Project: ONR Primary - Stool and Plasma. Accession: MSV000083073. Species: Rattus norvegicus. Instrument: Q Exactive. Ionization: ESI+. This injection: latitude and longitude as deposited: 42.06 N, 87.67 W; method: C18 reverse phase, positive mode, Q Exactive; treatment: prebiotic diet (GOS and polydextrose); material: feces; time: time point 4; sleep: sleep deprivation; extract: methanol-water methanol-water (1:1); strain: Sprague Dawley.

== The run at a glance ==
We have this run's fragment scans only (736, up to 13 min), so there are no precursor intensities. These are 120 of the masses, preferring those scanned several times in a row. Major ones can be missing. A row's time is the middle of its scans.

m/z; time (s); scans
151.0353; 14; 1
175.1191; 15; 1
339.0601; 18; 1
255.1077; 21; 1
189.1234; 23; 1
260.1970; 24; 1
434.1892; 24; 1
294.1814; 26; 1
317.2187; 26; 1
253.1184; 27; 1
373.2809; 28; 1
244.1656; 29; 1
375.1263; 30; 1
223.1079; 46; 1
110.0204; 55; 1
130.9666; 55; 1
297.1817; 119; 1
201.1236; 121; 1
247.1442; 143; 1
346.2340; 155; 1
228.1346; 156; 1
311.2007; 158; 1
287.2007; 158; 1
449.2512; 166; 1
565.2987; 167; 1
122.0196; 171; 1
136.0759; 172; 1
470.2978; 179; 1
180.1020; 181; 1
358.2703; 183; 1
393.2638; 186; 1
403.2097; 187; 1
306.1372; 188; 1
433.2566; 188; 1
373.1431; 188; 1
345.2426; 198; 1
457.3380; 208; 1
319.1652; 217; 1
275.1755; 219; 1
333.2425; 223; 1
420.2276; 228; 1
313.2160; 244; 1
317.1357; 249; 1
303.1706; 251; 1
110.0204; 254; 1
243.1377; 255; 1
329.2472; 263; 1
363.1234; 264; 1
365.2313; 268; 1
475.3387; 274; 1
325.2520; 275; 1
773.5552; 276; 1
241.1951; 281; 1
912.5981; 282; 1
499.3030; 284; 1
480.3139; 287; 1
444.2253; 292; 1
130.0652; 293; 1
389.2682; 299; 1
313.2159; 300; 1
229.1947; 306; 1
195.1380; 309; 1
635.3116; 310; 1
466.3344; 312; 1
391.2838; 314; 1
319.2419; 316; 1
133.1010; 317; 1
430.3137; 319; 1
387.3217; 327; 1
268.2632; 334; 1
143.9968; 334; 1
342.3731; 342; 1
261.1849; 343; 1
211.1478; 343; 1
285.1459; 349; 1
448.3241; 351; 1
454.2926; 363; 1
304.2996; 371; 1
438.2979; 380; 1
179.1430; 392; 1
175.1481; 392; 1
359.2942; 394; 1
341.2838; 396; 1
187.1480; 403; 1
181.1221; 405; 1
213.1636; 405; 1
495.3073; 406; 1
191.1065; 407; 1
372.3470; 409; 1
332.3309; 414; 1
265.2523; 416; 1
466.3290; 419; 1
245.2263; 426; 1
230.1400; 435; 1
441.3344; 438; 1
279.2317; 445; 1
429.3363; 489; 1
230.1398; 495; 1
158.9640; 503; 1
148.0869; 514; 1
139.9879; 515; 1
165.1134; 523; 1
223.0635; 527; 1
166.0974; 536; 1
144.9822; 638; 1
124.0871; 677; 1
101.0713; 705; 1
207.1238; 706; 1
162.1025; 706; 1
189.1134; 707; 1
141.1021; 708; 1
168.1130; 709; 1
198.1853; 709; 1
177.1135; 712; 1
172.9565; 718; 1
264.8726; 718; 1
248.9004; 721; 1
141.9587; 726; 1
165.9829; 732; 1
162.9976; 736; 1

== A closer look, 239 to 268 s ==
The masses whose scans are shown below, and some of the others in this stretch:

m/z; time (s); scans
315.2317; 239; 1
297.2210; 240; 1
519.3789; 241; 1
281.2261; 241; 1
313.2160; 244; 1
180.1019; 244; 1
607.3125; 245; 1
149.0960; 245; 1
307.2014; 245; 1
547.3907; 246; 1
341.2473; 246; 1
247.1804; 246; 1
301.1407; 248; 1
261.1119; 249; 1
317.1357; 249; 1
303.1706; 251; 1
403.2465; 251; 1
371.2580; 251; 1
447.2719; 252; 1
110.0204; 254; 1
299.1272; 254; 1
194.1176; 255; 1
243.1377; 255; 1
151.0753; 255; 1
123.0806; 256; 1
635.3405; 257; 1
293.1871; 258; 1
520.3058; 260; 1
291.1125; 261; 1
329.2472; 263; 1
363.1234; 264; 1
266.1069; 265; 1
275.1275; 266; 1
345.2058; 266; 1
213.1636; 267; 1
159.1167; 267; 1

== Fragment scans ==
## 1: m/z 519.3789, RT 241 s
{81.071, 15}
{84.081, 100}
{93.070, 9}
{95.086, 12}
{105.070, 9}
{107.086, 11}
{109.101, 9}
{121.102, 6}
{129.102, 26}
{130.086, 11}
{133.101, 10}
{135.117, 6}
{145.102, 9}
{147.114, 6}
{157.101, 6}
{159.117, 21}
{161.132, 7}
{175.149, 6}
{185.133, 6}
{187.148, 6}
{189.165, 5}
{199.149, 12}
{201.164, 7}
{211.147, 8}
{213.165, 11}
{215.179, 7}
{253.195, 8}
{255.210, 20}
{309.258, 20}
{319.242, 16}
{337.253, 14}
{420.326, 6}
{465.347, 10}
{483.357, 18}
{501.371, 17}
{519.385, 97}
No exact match. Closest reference: Lys-HDCA, CC(CCC(=O)NC(CCCCN)C(=O)O)C1CCC2C3CC(O)C4CC(O)CCC4(C)C3CCC12C ([M+H]+ 521.3949), shifted by -2.0157 (-H2). Ion C30H51N2O5+, neutral C30H50N2O5. Treat the relationship as a lead only.

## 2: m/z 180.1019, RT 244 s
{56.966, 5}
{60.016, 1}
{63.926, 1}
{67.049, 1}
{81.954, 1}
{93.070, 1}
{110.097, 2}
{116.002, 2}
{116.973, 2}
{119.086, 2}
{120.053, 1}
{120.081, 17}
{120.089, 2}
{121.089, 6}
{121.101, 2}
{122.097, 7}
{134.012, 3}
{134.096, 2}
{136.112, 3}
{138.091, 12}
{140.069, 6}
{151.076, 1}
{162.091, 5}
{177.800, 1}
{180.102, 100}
Composition C10H14NO2+; not identified further. Estimated probability 0.99.

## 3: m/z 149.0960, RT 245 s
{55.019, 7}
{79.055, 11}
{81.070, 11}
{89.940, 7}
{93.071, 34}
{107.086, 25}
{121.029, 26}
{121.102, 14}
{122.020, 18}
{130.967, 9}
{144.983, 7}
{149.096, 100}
Composition C10H13O+; not identified further. Estimated probability 1.00.

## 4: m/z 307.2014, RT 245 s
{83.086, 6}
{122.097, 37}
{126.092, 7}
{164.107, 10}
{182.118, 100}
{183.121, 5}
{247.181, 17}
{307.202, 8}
Ion formula probably C17H27N2O3+. Estimated probability 0.51.

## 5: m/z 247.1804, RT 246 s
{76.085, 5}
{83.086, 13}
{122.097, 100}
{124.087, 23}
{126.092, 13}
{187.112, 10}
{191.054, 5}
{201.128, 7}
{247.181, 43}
Composition C15H23N2O+; not identified further. Estimated probability 0.98.

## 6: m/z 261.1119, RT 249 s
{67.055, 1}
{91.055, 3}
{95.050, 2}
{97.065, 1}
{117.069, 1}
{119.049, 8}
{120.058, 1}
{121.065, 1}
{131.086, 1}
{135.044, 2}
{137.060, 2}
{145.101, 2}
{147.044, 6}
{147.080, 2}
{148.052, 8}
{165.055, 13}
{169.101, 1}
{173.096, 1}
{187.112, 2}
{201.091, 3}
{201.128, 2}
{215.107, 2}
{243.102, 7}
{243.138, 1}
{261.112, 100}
Composition C15H17O4+; not identified further. Estimated probability 0.99.

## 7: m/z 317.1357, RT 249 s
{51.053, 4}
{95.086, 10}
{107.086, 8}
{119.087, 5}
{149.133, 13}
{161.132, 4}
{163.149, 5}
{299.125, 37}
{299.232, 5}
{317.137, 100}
Composition C16H22NaO5+; not identified further. Estimated probability 0.94.

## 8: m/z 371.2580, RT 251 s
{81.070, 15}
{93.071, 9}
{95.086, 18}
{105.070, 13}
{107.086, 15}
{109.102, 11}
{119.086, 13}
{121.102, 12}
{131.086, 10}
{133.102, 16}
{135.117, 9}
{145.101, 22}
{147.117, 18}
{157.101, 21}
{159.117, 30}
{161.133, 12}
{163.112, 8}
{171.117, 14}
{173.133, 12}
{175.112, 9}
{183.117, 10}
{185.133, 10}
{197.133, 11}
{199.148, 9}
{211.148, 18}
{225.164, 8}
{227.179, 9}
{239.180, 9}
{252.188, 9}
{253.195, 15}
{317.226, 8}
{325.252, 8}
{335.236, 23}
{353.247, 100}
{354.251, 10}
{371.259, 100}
Composition C24H35O3+; not identified further. Estimated probability 1.00. Likely class: Steroids and steroid derivatives.

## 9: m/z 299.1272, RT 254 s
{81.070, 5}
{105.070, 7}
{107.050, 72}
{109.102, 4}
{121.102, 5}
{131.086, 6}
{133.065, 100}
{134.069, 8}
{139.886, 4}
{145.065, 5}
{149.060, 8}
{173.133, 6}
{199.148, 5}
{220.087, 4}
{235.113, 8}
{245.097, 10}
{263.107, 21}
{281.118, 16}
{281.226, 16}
C18H18O4, [M+H]+: Enterolactone or an isomer (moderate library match). O=C1OCC(Cc2cccc(O)c2)C1Cc1cccc(O)c1

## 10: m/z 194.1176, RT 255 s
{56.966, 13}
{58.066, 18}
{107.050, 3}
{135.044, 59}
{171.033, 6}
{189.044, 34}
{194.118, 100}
Composition C11H16NO2+; not identified further. Estimated probability 1.00.
Possible structures for C11H16NO2 [M]+ (probability):
  0.17 (4-carboxyphenyl)methyl-trimethylazanium, C[N+](C)(C)Cc1ccc(C(=O)O)cc1
  0.13 (3-carboxyphenyl)methyl-trimethylazanium, C[N+](C)(C)Cc1cccc(C(=O)O)c1
  0.70 none of these

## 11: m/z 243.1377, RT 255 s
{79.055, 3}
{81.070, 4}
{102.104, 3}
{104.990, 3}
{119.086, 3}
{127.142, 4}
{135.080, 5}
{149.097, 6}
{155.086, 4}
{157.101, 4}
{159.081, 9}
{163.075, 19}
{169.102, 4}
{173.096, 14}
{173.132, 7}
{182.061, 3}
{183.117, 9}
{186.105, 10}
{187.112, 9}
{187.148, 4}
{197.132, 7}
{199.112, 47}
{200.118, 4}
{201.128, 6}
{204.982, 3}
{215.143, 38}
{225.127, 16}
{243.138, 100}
Composition C16H19O2+; not identified further. Estimated probability 1.00.

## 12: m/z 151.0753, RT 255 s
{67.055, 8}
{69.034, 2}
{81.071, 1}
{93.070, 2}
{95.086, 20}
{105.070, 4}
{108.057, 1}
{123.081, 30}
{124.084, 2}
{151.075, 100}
Level 3: related to the [M+H]+ ion of 4-Methylcatechol, Cc1ccc(O)c(O)c1, with +C2H2 (+26.0157 Da). Ion C9H11O2+, neutral C9H10O2. Suggests C2H2 more (two carbons and a double bond). The scaffold is a hypothesis.

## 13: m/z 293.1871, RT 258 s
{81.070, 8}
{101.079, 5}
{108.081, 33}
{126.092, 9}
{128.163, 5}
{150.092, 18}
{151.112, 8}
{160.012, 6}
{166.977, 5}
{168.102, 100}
Composition C16H25N2O3+; not identified further. Estimated probability 0.98.

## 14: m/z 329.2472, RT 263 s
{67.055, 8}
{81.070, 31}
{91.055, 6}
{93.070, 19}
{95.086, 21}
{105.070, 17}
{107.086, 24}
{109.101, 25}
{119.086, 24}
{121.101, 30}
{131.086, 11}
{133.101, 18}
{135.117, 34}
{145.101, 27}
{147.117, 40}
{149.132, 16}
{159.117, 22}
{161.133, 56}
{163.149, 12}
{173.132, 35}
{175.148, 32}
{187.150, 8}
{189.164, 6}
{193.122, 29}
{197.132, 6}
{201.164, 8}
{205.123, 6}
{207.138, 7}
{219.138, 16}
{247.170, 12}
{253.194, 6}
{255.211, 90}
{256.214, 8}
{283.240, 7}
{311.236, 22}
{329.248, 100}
Composition C22H33O2+; not identified further. Estimated probability 1.00. Likely class: Steroids and steroid derivatives.

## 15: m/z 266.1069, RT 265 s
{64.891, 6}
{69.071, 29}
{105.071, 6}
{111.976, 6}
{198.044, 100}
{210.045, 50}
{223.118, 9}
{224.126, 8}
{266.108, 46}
Ion C11H16N5OS+, likely [M+H]+ of C11H15N5OS; structure open. Estimated probability 0.95. Likely class: Imidazopyrimidines.
Possible structures for C11H15N5OS [M+H]+ (probability):
  0.14 CSc1nc(NCC=C(C)C)c2[nH]c(=O)[nH]c2n1 (in silico)
  0.86 none of these

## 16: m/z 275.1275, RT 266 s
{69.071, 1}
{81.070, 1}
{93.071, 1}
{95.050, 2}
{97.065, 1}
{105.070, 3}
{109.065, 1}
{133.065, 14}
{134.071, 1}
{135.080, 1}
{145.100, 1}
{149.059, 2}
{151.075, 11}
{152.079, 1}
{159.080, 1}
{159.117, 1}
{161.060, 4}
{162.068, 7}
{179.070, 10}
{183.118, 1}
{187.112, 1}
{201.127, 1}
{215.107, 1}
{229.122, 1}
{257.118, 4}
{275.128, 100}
Composition C16H19O4+; not identified further. Estimated probability 1.00.

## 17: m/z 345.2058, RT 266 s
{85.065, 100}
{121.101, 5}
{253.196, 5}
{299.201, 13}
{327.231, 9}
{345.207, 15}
Composition C21H29O4+; not identified further. Estimated probability 0.99.

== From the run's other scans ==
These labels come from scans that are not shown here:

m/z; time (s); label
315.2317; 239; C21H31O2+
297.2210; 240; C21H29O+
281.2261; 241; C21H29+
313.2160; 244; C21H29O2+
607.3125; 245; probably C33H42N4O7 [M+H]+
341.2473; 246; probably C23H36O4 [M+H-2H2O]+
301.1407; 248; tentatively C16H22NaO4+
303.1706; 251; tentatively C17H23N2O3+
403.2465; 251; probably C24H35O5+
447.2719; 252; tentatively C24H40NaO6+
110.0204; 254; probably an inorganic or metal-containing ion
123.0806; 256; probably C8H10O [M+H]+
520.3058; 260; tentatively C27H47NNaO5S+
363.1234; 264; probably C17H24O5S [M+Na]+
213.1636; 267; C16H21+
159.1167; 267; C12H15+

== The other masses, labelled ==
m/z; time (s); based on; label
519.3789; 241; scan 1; probably C30H50N2O5 [M+H]+
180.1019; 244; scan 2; C10H14NO2+
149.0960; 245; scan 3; C10H13O+
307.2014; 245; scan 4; tentatively C17H27N2O3+
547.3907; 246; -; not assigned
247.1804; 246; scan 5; C15H23N2O+
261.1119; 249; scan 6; C15H17O4+
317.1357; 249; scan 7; C16H22NaO5+
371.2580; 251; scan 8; C24H35O3+
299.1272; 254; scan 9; tentatively Enterolactone or an isomer, C18H18O4 [M+H]+
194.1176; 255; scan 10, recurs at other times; C11H16NO2+ (perhaps background, or a peak's tail)
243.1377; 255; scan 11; C16H19O2+
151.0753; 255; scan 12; probably C9H10O2 [M+H]+
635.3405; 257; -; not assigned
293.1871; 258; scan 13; C16H25N2O3+
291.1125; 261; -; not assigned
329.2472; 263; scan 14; C22H33O2+
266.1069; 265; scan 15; probably C11H15N5OS [M+H]+
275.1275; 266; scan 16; C16H19O4+
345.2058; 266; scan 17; C21H29O4+